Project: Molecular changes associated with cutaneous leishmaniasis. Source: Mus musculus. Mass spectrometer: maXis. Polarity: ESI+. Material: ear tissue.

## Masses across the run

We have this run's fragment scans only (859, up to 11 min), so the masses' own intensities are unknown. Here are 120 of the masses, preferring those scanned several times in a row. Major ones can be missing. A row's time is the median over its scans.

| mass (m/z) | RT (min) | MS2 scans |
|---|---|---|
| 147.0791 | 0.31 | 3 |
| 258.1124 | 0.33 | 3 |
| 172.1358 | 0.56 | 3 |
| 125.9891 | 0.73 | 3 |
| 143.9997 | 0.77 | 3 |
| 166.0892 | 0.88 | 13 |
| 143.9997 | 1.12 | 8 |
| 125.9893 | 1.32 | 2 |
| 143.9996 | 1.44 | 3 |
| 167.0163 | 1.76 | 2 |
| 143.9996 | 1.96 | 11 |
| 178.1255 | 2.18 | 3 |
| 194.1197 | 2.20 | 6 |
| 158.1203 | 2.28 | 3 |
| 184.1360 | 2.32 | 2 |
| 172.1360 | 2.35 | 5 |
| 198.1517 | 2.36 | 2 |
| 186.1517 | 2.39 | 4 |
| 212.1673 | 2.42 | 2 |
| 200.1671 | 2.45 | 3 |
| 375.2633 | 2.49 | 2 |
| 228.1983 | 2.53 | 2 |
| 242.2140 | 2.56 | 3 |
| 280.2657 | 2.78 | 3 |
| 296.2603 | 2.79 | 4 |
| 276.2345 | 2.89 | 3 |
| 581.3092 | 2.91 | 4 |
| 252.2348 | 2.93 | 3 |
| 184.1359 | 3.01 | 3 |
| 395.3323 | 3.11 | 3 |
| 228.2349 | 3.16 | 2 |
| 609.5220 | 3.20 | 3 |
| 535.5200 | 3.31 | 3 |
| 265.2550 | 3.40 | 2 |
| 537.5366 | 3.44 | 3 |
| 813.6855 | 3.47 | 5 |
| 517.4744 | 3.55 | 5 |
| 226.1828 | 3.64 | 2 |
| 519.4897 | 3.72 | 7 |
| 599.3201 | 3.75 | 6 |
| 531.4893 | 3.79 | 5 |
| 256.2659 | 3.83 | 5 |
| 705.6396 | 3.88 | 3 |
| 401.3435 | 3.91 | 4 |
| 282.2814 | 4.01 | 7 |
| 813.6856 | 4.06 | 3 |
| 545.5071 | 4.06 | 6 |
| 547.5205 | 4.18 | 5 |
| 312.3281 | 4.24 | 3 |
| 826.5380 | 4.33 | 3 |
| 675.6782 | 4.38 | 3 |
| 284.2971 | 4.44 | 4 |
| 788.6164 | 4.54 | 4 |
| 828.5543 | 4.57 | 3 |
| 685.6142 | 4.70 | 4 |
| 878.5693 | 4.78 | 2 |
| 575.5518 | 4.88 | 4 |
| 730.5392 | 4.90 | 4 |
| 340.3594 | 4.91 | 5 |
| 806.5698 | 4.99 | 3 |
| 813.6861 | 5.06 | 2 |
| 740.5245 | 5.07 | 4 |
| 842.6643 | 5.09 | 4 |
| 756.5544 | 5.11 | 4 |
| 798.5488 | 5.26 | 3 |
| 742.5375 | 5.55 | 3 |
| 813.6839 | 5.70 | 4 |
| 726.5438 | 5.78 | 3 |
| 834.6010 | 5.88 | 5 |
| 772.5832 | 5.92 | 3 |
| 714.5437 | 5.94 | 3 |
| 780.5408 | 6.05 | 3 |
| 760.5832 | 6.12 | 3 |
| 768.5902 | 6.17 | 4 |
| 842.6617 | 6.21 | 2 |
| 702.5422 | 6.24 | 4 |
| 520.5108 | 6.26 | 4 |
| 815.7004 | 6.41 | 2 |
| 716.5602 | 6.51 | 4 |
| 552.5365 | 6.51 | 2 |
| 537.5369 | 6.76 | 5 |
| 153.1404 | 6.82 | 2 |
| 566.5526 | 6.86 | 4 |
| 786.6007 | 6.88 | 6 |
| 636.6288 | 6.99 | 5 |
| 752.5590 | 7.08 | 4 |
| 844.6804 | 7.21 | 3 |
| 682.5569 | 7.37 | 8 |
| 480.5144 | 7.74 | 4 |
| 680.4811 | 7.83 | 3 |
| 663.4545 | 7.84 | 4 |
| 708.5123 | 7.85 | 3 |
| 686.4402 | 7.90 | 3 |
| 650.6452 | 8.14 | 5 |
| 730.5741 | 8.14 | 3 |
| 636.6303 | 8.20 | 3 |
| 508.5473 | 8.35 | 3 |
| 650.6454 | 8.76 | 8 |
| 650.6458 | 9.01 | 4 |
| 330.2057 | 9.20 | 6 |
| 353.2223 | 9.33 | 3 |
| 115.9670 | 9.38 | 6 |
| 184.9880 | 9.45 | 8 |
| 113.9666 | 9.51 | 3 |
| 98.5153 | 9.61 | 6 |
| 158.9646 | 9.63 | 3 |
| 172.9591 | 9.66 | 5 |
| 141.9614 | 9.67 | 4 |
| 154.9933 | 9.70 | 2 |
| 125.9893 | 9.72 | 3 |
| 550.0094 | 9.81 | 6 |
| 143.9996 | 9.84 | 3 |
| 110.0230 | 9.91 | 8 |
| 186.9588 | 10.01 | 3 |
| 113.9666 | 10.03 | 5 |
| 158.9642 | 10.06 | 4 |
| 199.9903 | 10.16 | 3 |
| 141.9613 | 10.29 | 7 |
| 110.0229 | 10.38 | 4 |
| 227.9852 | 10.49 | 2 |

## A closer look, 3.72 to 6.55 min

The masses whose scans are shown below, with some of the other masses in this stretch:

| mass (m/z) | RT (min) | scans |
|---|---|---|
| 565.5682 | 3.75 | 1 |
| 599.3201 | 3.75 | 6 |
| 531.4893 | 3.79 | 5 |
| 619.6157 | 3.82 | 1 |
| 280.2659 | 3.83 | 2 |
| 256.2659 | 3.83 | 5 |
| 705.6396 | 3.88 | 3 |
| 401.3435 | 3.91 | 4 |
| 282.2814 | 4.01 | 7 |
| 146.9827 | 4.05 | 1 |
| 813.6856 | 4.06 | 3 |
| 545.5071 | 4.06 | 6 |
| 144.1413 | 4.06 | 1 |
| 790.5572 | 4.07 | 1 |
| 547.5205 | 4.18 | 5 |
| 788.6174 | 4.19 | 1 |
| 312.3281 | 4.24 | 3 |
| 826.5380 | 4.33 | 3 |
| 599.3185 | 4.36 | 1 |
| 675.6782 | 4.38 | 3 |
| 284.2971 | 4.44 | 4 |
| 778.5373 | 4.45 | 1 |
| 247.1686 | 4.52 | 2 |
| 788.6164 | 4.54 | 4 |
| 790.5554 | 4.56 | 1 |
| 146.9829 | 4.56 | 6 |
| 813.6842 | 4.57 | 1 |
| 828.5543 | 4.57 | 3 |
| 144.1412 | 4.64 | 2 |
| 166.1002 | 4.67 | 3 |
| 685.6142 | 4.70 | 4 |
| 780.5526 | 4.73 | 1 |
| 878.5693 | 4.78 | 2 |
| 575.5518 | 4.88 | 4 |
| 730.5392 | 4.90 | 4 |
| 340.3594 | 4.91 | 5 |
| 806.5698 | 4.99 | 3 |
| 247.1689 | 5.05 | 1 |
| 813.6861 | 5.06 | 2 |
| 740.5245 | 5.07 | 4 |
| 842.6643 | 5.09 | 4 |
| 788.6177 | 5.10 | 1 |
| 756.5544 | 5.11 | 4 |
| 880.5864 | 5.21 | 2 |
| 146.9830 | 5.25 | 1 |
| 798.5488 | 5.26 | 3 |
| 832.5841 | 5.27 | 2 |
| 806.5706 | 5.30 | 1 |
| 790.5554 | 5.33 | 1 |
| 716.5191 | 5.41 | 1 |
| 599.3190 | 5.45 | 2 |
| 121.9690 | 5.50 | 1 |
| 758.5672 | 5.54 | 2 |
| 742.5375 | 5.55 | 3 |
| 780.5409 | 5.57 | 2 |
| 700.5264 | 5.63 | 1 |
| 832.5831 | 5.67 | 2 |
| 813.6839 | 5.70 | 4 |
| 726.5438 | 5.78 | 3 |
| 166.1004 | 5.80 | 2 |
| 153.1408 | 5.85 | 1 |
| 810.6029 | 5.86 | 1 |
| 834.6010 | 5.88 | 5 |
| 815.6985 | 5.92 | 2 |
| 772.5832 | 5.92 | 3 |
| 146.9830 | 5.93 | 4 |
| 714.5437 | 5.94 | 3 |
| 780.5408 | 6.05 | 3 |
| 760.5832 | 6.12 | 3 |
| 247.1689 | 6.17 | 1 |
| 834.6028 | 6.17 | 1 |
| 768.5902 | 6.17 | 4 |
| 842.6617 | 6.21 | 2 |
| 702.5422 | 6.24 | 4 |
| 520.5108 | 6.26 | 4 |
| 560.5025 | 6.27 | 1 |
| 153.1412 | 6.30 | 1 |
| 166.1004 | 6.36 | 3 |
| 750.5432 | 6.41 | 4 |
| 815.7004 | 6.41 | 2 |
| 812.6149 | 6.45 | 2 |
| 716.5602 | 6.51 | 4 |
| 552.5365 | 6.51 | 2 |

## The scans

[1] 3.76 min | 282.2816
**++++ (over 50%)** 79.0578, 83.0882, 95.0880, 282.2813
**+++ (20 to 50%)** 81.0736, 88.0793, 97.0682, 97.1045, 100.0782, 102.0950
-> Best ion formula, uncertain: C18H36NO+. This scan alone may not settle the call. Some main peaks are unassigned, so the spectrum may be mixed.

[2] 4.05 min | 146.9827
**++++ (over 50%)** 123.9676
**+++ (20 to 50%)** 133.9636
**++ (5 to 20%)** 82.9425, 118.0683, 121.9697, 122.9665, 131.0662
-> Reads as inorganic or metal-containing ion.

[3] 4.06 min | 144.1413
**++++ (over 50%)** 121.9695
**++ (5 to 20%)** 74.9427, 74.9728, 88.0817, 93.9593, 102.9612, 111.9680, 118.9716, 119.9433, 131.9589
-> Reads as inorganic or metal-containing ion. This scan alone may not settle the call.

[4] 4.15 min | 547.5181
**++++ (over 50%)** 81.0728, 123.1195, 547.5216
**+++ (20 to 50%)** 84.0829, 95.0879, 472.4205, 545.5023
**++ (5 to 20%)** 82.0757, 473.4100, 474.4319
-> Best ion formula, uncertain: C35H67N2O2+. Some main peaks are unassigned, so the spectrum may be mixed.

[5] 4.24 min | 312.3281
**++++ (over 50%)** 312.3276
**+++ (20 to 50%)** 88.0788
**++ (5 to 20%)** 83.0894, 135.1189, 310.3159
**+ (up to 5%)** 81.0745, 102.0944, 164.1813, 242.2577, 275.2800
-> Best ion formula, uncertain: C20H42NO+. This scan alone may not settle the call.

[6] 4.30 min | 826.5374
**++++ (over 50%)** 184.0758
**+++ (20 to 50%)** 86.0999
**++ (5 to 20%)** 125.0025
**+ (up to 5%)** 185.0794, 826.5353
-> [M+H]+ of PC 40:10, C48H76NO8P (rule-based lipid annotation).
Peak formulas, by exact mass: m/z 826.5353 C48H77NO8P+ precursor; m/z 184.0758 C12H10NO+

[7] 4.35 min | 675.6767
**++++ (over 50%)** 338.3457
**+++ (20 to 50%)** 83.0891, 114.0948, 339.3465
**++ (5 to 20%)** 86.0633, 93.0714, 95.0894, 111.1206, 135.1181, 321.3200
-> Best ion formula, uncertain: C44H87N2O2+. This scan alone may not settle the call.

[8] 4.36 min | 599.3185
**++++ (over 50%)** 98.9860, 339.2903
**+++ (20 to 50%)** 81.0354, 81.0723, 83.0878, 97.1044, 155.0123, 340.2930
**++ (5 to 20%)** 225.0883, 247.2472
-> Likely the lipid LPI 18:1 (C27H51O12P, [M+H]+).
Peak formulas, by exact mass: m/z 339.2903 C21H39O3+; m/z 225.0883 C8H18O5P+; m/z 98.9860 H4O4P+

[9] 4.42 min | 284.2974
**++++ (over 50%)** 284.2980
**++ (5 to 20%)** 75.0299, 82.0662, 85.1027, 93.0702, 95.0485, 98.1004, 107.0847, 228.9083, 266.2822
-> Best ion formula, uncertain: C18H38NO+. This scan alone may not settle the call.

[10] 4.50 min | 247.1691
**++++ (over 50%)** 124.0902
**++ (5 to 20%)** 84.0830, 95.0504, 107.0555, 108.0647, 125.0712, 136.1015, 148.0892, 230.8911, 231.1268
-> Best ion formula, uncertain: C16H23O2+. Some main peaks are unassigned, so the spectrum may be mixed.

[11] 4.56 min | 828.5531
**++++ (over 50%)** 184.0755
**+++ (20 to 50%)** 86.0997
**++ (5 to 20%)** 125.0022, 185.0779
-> [M+H]+ of PC 40:9, C48H78NO8P (rule-based lipid annotation). Sum composition; the individual chains are not resolved.

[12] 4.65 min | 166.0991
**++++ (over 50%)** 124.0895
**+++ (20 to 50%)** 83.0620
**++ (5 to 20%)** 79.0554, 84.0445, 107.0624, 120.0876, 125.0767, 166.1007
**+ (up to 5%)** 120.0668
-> Precursor loses C2H2O to 124.0895. Candidate ion formulas, none certain: C8H12N3O+ 0.16. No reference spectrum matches.

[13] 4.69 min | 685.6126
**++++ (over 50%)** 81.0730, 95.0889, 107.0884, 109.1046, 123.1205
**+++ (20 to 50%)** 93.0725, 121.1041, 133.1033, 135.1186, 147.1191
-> Formula: undetermined. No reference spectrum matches.

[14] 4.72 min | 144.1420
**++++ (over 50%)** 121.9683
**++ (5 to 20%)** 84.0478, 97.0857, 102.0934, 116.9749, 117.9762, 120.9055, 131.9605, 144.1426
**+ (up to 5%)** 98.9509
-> Reads as inorganic or metal-containing ion.

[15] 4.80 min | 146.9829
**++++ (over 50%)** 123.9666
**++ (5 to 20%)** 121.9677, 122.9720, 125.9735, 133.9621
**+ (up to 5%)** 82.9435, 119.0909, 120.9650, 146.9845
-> Reads as inorganic or metal-containing ion.

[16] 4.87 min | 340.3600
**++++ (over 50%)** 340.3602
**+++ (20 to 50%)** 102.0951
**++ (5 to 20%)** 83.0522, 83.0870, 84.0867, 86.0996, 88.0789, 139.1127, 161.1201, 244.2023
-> Best ion formula, uncertain: C22H46NO+. This scan alone may not settle the call.

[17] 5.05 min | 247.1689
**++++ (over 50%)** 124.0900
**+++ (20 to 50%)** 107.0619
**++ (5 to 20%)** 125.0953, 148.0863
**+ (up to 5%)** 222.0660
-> Best ion formula, uncertain: C16H23O2+.

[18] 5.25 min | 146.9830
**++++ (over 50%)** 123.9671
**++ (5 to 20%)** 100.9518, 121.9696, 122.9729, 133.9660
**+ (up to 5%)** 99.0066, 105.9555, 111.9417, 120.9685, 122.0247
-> Reads as inorganic or metal-containing ion. May be an in-source fragment.

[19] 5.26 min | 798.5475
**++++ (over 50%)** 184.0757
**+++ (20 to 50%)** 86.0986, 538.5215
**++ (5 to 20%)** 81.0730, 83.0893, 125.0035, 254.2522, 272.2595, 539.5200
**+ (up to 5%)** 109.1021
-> C40H81NO12P+; most likely C40H80NO12P as [M+H]+. No structure assigned. Likely class: Sphingolipids.
Peak formulas, by exact mass: m/z 539.5200 C38H67O+; m/z 538.5215 C34H68NO3+; m/z 272.2595 C16H34NO2+; m/z 184.0757 C12H10NO+; m/z 109.1021 C8H13+

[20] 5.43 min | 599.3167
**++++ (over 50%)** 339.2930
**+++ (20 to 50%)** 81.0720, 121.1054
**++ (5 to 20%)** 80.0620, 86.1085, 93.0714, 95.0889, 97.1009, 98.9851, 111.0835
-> Likely the lipid LPI 18:1 (C27H51O12P, [M+H]+).
Peak formulas, by exact mass: m/z 339.2930 C21H39O3+; m/z 98.9851 H4O4P+; m/z 97.1009 C7H13+; m/z 93.0714 C7H9+

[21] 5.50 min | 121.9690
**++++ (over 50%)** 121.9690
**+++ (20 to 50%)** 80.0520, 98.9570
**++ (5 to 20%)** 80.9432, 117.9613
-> Reads as inorganic or metal-containing ion.

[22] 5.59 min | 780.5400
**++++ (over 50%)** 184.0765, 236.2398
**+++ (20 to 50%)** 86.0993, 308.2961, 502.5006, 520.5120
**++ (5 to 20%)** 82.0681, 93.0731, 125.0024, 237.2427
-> Likely the lipid PI-Cer 34:1;O2 (C40H78NO11P, [M+H]+).
Peak formulas, by exact mass: m/z 520.5120 C34H66NO2+; m/z 502.5006 C34H64NO+; m/z 308.2961 C20H38NO+; m/z 236.2398 C16H30N+; m/z 184.0765 C12H10NO+

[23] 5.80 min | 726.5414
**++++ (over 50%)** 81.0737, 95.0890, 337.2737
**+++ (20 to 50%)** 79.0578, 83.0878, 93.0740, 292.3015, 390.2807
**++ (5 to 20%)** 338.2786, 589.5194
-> Composition C41H77NO7P+; not identified further.

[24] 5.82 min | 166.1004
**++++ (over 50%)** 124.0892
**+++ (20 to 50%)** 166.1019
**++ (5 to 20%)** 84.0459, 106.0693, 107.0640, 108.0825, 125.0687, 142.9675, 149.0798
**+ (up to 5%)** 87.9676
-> Precursor loses C2H2O to 124.0892. Formula: undetermined. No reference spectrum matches.

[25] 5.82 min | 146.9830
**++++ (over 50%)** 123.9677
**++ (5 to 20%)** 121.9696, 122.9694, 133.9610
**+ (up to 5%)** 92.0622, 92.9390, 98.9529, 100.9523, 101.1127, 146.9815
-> Best ion formula, uncertain: C4H4O4P+. May be an in-source fragment. Some main peaks are unassigned, so the spectrum may be mixed.

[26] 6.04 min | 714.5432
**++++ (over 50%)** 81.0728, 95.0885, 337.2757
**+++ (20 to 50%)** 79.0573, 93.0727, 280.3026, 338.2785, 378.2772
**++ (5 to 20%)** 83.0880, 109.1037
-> Best ion formula, uncertain: C40H77NO7P+. This scan alone may not settle the call. Some main peaks are unassigned, so the spectrum may be mixed.

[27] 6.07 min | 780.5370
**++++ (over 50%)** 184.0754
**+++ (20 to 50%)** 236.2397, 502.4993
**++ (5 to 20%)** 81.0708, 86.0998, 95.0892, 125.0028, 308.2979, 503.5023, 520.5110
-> Likely the lipid PI-Cer 34:1;O2 (C40H78NO11P, [M+H]+).
Peak formulas, by exact mass: m/z 520.5110 C34H66NO2+; m/z 502.4993 C34H64NO+; m/z 308.2979 C20H38NO+; m/z 236.2397 C16H30N+; m/z 81.0708 C6H9+

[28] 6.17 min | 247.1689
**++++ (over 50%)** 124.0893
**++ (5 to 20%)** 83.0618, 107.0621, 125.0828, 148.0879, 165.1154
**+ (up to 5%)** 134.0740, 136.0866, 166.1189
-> Best ion formula, uncertain: C12H19N6+. Some main peaks are unassigned, so the spectrum may be mixed.

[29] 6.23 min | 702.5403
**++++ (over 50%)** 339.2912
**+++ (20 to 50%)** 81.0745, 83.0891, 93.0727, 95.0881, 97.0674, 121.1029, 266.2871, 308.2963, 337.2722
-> Likely the lipid PE O-34:2 (C39H76NO7P, [M+H]+).
Peak formulas, by exact mass: m/z 339.2912 C21H39O3+; m/z 337.2722 C21H37O3+; m/z 308.2963 C20H38NO+; m/z 266.2871 C18H36N+; m/z 121.1029 C9H13+

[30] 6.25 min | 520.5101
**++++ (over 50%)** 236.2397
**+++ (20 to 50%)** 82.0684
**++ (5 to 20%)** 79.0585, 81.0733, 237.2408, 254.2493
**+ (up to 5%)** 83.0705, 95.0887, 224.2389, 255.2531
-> Tentatively the lipid Cer 34:1;O2 (C34H67NO3, [M+H-H2O]+).
Peak formulas, by exact mass: m/z 254.2493 C16H32NO+; m/z 236.2397 C16H30N+

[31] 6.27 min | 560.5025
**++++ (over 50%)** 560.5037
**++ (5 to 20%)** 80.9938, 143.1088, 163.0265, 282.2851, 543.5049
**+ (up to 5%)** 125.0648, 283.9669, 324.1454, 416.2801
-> Composition C34H67NNaO3+; not identified further. Another ion of the same compound would help confirm this.

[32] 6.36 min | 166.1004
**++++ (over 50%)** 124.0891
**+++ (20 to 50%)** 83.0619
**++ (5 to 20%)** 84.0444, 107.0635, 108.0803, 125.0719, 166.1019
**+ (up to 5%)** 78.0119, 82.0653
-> C8H12N3O+; most likely C8H11N3O as [M+H]+. No structure assigned.

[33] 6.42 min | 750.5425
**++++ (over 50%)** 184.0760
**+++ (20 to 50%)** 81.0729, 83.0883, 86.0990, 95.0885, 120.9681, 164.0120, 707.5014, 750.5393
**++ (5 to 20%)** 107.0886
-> Best ion formula, uncertain: C43H77NO7P+. Likely class: Glycerophospholipids.
Peak formulas, by exact mass: m/z 750.5393 C43H77NO7P+ precursor; m/z 707.5014 C41H72O7P+ (loss of C2H5N); m/z 184.0760 C12H10NO+; m/z 120.9681 C2H2O4P+

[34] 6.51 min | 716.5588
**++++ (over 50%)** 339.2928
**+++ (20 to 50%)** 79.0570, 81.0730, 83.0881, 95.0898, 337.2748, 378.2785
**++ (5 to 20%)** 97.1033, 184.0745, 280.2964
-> Composition C40H79NO7P+; not identified further. Some main peaks are unassigned, so the spectrum may be mixed.

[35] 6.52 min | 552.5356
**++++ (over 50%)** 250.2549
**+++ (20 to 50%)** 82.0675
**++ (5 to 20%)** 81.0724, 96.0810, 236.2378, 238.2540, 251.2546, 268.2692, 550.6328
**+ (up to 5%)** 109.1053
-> C35H70NO3+; most likely C35H69NO3 as [M+H]+. No structure assigned. Likely class: Sphingolipids.
Peak formulas, by exact mass: m/z 250.2549 C17H32N+; m/z 238.2540 C16H32N+; m/z 236.2378 C16H30N+; m/z 96.0810 C6H10N+

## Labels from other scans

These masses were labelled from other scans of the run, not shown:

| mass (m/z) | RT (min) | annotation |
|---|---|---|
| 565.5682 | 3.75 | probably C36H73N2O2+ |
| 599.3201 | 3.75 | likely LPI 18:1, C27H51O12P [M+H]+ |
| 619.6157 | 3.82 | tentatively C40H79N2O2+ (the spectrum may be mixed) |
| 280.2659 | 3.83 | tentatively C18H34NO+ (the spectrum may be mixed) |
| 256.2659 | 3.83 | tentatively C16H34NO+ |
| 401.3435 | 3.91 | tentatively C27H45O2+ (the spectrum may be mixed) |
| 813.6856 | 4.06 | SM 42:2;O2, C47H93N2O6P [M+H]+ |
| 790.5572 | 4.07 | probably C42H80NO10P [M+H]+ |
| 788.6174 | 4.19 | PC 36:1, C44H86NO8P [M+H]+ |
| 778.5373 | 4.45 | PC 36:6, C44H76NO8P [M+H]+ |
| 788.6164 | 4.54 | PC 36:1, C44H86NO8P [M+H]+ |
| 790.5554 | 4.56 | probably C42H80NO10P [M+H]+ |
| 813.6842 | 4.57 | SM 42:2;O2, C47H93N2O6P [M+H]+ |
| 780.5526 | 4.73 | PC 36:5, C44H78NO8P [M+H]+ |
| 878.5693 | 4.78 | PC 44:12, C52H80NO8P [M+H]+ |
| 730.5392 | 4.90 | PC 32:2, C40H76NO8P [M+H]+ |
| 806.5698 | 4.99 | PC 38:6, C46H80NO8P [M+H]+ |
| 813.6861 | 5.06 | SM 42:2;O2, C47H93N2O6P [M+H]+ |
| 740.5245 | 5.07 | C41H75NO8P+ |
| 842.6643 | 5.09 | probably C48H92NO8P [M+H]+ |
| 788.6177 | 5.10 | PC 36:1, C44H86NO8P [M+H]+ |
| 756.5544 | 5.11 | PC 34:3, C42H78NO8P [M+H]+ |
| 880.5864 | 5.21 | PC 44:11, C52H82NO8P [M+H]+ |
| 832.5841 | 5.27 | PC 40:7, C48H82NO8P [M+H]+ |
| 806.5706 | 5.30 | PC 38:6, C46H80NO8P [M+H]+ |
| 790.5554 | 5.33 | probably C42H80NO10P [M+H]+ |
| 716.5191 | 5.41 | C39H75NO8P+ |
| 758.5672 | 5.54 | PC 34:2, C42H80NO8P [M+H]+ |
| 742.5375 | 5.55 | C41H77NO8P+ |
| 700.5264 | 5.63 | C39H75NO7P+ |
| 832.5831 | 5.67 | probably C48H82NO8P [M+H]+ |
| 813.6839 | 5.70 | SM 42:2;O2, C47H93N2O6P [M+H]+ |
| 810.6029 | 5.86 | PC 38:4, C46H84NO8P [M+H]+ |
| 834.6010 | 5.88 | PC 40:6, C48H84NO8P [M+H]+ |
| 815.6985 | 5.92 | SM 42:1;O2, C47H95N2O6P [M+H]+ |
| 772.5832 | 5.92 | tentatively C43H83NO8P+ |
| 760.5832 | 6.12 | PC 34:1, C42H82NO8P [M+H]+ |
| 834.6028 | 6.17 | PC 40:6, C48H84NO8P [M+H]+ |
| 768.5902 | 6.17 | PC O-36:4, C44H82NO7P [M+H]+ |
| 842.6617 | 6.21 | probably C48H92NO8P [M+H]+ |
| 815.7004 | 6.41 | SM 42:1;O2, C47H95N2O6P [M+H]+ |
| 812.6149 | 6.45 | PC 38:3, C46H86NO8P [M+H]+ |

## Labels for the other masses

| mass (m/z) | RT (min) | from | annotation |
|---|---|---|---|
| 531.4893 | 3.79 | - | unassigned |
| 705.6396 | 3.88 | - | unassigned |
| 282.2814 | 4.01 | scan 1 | tentatively C18H36NO+ (the spectrum may be mixed) |
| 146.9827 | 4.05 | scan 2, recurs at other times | probably an inorganic or metal-containing ion (perhaps background, or a peak's tail) |
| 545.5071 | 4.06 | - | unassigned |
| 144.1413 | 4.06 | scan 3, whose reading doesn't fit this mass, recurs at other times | unassigned (perhaps background, or a peak's tail) |
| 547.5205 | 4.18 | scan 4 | tentatively C35H67N2O2+ (the spectrum may be mixed) |
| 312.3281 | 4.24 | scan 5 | tentatively C20H42NO+ |
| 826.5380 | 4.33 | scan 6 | PC 40:10, C48H76NO8P [M+H]+ |
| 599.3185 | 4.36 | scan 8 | likely LPI 18:1, C27H51O12P [M+H]+ |
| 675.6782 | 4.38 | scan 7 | tentatively C44H87N2O2+ |
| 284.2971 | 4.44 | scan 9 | tentatively C18H38NO+ |
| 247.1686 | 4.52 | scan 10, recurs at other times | tentatively C16H23O2+ (the spectrum may be mixed) (perhaps background, or a peak's tail) |
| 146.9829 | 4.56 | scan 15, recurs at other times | probably an inorganic or metal-containing ion (perhaps background, or a peak's tail) |
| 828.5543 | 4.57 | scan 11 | PC 40:9, C48H78NO8P [M+H]+ |
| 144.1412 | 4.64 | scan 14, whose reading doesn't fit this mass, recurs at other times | unassigned (perhaps background, or a peak's tail) |
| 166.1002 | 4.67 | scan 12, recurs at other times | unassigned (perhaps background, or a peak's tail) |
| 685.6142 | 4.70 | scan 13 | unassigned |
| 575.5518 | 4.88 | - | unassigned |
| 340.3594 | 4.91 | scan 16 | tentatively C22H46NO+ |
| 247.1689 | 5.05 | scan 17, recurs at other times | tentatively C16H23O2+ (perhaps background, or a peak's tail) |
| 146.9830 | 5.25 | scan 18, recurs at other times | probably an inorganic or metal-containing ion (perhaps background, or a peak's tail) |
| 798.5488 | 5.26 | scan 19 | probably C40H80NO12P [M+H]+ |
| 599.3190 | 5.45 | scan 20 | likely LPI 18:1, C27H51O12P [M+H]+ |
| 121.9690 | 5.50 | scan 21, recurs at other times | probably an inorganic or metal-containing ion (perhaps background, or a peak's tail) |
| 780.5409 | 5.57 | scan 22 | likely PI-Cer 34:1;O2, C40H78NO11P [M+H]+ |
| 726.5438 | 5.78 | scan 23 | probably C41H77NO7P+ |
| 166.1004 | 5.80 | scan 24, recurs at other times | unassigned (perhaps background, or a peak's tail) |
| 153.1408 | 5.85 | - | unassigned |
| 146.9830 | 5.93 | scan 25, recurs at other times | tentatively C4H4O4P+ (the spectrum may be mixed) (perhaps background, or a peak's tail) |
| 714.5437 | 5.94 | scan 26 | tentatively C40H77NO7P+ (the spectrum may be mixed) |
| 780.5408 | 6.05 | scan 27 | likely PI-Cer 34:1;O2, C40H78NO11P [M+H]+ |
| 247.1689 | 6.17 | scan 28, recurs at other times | tentatively C12H19N6+ (the spectrum may be mixed) (perhaps background, or a peak's tail) |
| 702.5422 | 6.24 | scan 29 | likely PE O-34:2, C39H76NO7P [M+H]+ |
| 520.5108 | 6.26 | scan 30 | tentatively Cer 34:1;O2, C34H67NO3 [M+H-H2O]+ |
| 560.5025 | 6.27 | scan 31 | probably C34H67NNaO3+ |
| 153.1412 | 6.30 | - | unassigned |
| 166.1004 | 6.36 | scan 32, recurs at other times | probably C8H11N3O [M+H]+ (perhaps background, or a peak's tail) |
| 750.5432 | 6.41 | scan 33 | tentatively C43H77NO7P+ |
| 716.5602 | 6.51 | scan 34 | probably C40H79NO7P+ (the spectrum may be mixed) |
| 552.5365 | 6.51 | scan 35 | probably C35H69NO3 [M+H]+ |